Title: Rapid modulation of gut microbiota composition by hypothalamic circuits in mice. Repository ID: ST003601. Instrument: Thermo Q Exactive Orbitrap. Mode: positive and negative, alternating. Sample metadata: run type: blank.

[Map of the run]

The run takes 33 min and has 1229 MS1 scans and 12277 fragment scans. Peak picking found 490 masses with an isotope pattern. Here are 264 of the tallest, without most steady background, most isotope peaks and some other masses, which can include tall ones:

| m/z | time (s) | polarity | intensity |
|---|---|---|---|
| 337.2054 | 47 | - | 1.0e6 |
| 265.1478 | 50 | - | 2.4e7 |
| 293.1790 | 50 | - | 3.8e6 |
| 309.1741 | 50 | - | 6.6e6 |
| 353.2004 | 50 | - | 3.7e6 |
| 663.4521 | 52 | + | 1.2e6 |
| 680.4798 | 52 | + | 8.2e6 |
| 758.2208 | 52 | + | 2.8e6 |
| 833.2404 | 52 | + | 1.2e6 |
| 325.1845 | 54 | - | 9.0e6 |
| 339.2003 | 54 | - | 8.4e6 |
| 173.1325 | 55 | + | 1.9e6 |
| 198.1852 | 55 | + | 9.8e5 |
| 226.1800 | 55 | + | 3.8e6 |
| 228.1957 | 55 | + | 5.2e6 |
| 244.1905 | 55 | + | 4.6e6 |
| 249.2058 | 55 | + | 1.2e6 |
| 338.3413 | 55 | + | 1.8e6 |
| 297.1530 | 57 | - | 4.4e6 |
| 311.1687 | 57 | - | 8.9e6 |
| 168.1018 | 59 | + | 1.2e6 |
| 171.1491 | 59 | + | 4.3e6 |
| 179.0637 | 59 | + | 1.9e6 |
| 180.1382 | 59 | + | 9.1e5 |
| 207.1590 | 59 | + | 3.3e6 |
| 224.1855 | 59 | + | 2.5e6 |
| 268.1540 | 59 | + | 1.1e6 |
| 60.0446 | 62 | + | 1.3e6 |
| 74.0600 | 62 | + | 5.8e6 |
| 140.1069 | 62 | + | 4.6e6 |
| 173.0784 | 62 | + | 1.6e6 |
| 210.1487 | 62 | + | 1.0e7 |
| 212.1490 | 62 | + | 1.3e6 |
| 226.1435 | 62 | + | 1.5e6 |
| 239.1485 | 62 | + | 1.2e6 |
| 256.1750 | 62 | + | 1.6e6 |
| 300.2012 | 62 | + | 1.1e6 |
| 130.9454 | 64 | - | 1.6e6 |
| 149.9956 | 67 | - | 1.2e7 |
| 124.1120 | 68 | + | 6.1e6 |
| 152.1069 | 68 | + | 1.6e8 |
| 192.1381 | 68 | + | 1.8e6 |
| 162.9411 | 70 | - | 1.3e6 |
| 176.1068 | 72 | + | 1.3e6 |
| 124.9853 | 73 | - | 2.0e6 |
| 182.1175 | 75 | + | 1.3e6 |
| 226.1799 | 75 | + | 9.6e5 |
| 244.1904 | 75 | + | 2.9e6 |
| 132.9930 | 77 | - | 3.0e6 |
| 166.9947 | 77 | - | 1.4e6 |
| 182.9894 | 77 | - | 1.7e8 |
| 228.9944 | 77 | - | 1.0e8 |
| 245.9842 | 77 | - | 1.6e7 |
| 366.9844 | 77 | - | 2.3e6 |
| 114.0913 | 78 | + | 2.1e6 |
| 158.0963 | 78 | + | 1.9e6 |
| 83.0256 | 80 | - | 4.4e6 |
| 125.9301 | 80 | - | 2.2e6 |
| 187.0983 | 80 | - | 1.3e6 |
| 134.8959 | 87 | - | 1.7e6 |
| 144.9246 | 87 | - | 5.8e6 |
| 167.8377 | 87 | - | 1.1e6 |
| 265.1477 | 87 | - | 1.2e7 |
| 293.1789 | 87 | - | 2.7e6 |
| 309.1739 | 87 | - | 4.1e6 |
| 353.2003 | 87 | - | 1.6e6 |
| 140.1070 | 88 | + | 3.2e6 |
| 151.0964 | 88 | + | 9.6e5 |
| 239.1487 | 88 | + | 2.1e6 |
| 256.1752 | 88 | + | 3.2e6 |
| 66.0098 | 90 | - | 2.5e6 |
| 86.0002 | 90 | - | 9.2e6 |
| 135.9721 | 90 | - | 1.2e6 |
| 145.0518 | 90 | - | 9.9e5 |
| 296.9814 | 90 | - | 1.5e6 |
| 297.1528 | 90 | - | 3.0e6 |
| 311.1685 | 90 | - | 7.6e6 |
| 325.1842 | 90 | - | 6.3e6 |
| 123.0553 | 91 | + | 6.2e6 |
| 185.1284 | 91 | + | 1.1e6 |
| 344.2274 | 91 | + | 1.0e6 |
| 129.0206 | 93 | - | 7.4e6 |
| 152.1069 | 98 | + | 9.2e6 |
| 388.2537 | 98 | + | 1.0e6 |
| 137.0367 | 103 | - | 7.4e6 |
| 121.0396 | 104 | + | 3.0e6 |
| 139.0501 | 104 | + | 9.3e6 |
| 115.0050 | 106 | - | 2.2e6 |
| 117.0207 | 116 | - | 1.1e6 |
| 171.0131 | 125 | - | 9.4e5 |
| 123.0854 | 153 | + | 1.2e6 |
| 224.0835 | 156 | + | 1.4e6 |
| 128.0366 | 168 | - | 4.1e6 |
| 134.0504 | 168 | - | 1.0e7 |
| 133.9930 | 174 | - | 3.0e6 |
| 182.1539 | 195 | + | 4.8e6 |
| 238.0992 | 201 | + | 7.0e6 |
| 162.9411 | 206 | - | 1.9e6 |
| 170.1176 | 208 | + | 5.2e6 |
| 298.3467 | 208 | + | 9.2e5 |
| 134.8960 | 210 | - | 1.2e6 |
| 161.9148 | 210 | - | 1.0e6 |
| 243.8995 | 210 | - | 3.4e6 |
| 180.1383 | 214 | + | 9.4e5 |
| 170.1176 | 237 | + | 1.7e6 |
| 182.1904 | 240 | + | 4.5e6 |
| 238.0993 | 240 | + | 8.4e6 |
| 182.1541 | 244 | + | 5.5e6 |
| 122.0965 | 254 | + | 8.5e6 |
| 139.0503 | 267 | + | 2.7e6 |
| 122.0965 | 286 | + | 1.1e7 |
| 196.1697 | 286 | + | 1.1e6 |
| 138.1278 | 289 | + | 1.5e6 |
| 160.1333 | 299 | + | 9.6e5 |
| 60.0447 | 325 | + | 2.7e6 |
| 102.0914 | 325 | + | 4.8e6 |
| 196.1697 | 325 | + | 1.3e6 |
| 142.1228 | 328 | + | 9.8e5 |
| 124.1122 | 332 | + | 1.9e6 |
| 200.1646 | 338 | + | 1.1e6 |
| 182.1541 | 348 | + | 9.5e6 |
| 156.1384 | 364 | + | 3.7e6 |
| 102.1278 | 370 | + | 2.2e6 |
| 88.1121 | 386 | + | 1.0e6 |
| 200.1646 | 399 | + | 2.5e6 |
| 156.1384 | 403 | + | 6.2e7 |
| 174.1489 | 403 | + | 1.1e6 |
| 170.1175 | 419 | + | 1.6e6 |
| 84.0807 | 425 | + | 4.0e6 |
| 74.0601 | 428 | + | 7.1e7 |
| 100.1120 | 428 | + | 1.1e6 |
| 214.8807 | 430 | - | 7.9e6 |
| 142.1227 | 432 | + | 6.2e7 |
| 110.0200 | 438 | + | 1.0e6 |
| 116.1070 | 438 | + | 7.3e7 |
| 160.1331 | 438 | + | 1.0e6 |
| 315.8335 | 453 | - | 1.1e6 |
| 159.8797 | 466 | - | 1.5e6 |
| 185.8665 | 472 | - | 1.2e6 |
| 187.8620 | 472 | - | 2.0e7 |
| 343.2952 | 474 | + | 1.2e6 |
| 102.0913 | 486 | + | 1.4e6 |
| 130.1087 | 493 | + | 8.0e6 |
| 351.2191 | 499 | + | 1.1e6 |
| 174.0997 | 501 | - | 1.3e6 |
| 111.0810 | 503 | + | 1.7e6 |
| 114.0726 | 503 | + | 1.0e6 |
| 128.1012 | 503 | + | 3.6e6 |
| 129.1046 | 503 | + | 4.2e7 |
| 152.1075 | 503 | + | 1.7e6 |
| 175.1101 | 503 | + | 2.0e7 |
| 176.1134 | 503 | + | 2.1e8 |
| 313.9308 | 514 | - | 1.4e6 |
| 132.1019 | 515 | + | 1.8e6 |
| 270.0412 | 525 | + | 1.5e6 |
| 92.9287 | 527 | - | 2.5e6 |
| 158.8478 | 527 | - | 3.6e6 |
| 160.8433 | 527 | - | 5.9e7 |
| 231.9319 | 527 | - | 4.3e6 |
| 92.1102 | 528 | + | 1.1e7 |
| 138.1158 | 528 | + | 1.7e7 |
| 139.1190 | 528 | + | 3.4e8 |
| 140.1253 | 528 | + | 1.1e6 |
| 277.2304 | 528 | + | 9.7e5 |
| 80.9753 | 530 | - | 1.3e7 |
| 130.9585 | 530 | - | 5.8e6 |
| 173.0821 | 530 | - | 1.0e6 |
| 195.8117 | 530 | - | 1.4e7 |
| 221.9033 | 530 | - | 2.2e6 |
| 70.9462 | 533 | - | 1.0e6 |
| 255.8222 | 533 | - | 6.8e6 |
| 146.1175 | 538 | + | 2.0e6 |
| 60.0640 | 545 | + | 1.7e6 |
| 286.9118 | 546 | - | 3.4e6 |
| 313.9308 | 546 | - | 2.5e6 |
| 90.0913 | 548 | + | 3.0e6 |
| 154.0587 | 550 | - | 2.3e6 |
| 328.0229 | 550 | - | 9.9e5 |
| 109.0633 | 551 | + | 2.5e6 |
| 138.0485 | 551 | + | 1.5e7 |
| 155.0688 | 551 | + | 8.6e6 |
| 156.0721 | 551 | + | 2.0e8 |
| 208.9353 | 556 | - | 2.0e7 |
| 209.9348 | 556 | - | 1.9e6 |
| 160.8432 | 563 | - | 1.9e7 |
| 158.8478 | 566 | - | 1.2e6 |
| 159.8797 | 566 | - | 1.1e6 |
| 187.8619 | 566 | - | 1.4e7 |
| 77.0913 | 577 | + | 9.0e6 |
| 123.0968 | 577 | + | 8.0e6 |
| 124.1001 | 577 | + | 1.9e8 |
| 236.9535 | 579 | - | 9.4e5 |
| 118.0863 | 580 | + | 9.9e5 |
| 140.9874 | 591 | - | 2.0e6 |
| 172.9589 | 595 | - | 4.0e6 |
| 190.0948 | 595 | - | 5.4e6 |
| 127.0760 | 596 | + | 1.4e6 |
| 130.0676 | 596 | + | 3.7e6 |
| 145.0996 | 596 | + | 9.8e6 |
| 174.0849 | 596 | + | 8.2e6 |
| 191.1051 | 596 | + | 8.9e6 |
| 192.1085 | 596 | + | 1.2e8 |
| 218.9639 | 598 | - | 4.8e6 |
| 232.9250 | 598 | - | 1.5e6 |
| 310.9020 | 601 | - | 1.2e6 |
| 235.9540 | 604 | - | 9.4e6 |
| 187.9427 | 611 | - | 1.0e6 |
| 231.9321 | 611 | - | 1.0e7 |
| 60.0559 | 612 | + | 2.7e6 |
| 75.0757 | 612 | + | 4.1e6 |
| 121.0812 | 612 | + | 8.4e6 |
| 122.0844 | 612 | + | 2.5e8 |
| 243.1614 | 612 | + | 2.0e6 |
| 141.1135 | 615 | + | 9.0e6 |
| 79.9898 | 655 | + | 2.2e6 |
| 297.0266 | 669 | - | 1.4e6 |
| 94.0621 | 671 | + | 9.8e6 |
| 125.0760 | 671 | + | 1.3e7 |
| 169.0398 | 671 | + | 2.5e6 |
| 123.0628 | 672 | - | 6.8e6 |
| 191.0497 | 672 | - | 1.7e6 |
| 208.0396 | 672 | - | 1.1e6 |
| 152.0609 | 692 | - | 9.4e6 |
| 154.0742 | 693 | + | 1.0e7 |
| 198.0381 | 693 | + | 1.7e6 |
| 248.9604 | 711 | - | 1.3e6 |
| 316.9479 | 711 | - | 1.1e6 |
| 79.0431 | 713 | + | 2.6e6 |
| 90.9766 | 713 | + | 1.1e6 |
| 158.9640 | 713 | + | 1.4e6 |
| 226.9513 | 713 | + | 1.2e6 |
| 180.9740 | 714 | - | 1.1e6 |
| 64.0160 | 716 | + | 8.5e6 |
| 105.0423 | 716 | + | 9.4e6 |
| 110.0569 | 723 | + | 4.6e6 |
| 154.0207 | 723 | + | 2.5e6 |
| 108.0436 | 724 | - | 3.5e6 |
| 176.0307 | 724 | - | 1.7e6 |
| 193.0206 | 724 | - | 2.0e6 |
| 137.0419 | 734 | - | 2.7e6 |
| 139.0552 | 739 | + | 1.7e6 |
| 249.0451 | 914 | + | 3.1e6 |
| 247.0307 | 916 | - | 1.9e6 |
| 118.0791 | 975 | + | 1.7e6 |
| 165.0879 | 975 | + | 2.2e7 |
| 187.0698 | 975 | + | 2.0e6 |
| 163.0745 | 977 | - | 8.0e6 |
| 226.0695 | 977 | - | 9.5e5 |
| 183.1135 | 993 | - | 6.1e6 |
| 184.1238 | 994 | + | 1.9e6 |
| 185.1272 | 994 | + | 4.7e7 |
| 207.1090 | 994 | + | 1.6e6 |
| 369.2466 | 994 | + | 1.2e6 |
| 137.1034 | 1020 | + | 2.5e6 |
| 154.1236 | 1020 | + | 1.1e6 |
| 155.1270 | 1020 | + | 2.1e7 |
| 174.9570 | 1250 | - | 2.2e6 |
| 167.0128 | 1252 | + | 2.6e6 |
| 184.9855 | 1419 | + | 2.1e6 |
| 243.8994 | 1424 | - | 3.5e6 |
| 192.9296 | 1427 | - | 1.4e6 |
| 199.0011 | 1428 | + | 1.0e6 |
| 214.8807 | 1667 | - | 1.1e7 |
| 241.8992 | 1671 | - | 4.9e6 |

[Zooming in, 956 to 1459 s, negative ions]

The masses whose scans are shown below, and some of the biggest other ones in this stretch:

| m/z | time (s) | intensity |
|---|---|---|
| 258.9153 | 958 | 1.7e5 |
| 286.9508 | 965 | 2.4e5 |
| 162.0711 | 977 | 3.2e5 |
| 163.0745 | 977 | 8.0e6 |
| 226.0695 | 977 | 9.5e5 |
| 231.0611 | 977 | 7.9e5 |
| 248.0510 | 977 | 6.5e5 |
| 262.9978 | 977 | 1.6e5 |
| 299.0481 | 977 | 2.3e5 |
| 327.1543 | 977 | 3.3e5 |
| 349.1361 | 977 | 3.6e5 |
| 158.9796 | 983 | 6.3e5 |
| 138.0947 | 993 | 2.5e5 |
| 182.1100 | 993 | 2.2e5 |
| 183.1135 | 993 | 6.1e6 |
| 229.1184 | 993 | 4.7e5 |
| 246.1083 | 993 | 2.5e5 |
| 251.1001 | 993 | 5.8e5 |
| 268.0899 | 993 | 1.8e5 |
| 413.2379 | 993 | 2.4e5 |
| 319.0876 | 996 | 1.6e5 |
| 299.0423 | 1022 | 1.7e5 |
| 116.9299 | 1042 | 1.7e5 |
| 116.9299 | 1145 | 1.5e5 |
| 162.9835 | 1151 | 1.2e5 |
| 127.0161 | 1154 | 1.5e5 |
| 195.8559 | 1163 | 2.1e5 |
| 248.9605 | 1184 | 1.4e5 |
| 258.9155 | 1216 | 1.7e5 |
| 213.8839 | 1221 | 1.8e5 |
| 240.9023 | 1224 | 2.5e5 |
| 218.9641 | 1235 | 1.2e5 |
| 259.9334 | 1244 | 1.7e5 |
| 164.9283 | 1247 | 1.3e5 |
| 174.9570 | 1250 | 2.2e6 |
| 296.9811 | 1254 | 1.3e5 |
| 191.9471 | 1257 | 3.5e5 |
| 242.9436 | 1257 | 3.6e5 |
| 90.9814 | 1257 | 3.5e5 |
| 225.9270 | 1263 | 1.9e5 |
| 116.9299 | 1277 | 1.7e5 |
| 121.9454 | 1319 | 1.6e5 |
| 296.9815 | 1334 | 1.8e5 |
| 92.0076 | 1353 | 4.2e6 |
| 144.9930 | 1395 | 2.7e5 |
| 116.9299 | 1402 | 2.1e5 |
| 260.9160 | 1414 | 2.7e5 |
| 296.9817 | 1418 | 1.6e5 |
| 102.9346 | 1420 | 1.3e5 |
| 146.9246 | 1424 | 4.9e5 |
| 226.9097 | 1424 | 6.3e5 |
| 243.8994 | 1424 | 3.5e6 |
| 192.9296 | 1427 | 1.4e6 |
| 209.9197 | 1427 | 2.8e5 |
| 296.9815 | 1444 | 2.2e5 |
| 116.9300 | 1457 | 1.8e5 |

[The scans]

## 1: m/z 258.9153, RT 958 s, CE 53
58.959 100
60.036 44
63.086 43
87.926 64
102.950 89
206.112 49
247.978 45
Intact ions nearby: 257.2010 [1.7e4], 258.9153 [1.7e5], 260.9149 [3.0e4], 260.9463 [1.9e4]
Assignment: Reads as inorganic or metal-containing ion.

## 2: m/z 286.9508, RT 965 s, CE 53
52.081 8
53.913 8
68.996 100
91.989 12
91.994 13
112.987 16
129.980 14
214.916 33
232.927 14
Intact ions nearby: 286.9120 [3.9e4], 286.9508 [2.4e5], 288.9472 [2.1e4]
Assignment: Ion formula probably C4H8NaO9S2-. Another ion of the same compound would help confirm this.

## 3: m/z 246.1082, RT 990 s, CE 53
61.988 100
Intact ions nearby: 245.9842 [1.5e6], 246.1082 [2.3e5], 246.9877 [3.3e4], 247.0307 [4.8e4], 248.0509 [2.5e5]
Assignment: Ion formula probably C9H16N3O5-. The spectrum may be mixed.

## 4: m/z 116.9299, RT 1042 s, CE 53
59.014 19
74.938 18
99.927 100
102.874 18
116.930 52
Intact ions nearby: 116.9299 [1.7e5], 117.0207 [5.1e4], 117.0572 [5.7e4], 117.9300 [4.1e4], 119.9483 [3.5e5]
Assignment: Reads as inorganic or metal-containing ion.

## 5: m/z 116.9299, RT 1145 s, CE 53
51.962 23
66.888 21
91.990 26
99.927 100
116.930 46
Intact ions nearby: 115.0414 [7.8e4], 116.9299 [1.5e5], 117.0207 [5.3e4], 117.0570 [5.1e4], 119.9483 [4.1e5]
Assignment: Reads as inorganic or metal-containing ion.

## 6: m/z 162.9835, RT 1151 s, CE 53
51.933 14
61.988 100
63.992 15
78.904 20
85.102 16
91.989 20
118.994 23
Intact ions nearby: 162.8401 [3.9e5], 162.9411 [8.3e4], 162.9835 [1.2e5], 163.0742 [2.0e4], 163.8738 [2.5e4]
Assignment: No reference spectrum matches. Formula: undetermined. The spectrum may be mixed.

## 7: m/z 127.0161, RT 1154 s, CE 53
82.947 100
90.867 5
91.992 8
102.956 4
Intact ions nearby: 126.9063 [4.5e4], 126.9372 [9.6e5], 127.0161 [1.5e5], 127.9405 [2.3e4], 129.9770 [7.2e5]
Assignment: Reads as inorganic or metal-containing ion. The spectrum may be mixed.

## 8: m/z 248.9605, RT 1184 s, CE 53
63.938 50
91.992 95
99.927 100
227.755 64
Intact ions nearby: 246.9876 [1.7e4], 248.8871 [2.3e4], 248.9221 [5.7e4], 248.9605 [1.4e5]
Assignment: Reads as inorganic or metal-containing ion.

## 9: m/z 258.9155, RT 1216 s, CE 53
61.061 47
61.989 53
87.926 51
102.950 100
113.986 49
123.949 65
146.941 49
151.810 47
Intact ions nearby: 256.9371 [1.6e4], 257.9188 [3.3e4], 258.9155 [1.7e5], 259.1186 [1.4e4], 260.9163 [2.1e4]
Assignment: Reads as inorganic or metal-containing ion.

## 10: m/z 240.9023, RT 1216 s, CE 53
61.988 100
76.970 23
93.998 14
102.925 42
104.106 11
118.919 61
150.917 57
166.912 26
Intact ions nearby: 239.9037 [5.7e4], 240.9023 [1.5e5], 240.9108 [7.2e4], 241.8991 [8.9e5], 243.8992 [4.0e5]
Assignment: Reads as inorganic or metal-containing ion.

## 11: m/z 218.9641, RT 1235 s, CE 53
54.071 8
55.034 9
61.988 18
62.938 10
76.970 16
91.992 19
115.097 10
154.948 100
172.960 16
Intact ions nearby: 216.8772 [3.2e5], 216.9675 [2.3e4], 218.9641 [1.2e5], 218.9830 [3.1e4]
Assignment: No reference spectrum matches. Formula: undetermined. Mass differences fit CH2O2 to 172.960, CH2O2 + H2O to 154.948.

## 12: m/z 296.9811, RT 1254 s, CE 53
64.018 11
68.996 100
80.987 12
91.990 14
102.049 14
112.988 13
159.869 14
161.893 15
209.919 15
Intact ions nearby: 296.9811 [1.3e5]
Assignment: Ion formula probably C5H4F6NaO6-. Another ion of the same compound would help confirm this.

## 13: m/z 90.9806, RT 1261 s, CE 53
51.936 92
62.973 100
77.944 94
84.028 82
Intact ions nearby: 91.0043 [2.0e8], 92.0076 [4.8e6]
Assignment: Reads as inorganic or metal-containing ion. The spectrum may be mixed.

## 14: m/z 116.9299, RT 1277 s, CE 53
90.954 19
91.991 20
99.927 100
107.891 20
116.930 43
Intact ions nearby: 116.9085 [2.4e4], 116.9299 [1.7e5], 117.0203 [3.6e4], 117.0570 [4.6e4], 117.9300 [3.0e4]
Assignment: Reads as inorganic or metal-containing ion.

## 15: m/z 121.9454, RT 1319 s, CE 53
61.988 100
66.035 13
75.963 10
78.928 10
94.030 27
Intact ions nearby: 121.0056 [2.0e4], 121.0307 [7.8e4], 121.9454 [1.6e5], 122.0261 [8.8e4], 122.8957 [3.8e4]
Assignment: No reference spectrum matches. Formula: undetermined.

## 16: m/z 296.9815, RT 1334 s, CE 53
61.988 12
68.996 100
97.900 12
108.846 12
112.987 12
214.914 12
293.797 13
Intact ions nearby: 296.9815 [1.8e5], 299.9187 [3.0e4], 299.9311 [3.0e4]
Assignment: Ion formula probably C5H4F6NaO6-. Another ion of the same compound would help confirm this.

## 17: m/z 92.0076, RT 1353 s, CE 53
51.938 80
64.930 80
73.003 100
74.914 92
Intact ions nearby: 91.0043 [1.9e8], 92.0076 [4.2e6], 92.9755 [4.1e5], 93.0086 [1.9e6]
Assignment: Reads as inorganic or metal-containing ion.

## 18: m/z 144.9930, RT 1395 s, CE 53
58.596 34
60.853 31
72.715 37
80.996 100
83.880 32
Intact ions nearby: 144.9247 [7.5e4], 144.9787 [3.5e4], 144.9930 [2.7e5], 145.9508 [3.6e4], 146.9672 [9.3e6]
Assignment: Ion formula probably C8HO3-. A better scan would help confirm this. Much of the strong signal is not assigned to this ion.

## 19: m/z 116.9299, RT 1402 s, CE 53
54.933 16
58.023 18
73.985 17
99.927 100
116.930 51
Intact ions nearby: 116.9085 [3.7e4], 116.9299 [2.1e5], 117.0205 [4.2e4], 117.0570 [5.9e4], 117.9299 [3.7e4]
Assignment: Reads as inorganic or metal-containing ion.

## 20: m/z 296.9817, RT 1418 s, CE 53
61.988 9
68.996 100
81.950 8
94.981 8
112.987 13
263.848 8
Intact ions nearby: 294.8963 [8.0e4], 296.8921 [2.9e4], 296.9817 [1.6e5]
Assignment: Ion formula probably C5H4F6NaO6-. Another ion of the same compound would help confirm this.

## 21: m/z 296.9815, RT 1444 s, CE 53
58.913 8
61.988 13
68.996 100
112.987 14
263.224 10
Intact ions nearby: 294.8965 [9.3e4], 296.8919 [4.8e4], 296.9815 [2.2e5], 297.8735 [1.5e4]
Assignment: Ion formula probably C5H4F6NaO6-. Another ion of the same compound would help confirm this.

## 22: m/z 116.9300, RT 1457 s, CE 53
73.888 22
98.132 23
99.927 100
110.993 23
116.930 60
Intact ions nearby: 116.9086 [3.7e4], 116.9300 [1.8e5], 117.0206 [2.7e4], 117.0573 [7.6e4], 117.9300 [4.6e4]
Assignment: Reads as inorganic or metal-containing ion.

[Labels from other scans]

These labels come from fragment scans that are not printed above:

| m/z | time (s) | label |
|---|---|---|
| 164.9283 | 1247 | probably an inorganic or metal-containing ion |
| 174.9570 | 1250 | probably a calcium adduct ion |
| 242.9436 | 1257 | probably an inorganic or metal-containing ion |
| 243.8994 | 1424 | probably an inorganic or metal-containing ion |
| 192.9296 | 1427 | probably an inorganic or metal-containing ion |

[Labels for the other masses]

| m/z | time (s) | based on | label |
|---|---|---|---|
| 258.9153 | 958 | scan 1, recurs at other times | probably an inorganic or metal-containing ion (perhaps background, or a peak's tail) |
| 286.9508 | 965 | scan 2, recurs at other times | tentatively C4H8NaO9S2- (perhaps background, or a peak's tail) |
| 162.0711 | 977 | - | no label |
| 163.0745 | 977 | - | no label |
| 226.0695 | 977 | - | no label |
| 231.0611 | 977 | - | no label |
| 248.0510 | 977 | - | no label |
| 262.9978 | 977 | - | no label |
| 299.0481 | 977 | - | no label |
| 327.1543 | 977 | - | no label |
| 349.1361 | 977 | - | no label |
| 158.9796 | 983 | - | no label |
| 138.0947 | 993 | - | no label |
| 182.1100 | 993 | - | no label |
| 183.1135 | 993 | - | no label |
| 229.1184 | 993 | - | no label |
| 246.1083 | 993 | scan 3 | tentatively C9H16N3O5- (the spectrum may be mixed) |
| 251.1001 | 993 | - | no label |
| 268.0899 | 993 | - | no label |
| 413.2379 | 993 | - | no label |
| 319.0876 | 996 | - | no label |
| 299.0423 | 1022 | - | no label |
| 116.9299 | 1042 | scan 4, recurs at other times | probably an inorganic or metal-containing ion (perhaps background, or a peak's tail) |
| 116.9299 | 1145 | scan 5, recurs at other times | probably an inorganic or metal-containing ion (perhaps background, or a peak's tail) |
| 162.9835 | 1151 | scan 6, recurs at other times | no label (perhaps background, or a peak's tail) |
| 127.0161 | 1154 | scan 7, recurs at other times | probably an inorganic or metal-containing ion (perhaps background, or a peak's tail) |
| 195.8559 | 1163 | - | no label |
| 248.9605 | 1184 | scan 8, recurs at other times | probably an inorganic or metal-containing ion (perhaps background, or a peak's tail) |
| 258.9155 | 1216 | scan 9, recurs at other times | probably an inorganic or metal-containing ion (perhaps background, or a peak's tail) |
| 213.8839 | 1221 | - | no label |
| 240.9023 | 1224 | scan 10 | probably an inorganic or metal-containing ion |
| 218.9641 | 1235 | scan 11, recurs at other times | no label (perhaps background, or a peak's tail) |
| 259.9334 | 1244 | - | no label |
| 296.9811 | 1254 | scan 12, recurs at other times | tentatively C5H4F6NaO6- (perhaps background, or a peak's tail) |
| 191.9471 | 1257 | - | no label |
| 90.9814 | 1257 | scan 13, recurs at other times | probably an inorganic or metal-containing ion (perhaps background, or a peak's tail) |
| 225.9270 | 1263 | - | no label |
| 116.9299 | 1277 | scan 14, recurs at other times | probably an inorganic or metal-containing ion (perhaps background, or a peak's tail) |
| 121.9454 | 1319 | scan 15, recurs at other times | no label (perhaps background, or a peak's tail) |
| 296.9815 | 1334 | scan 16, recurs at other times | tentatively C5H4F6NaO6- (perhaps background, or a peak's tail) |
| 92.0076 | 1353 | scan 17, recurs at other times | probably an inorganic or metal-containing ion (perhaps background, or a peak's tail) |
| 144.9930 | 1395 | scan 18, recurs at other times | tentatively C8HO3- (the spectrum may be mixed) (perhaps background, or a peak's tail) |
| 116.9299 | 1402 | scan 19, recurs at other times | probably an inorganic or metal-containing ion (perhaps background, or a peak's tail) |
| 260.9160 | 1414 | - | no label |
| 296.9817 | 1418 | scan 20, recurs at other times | tentatively C5H4F6NaO6- (perhaps background, or a peak's tail) |
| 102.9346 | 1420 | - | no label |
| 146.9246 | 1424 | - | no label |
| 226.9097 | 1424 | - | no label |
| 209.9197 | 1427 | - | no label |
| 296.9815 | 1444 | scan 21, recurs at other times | tentatively C5H4F6NaO6- (perhaps background, or a peak's tail) |
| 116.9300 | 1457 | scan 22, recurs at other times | probably an inorganic or metal-containing ion (perhaps background, or a peak's tail) |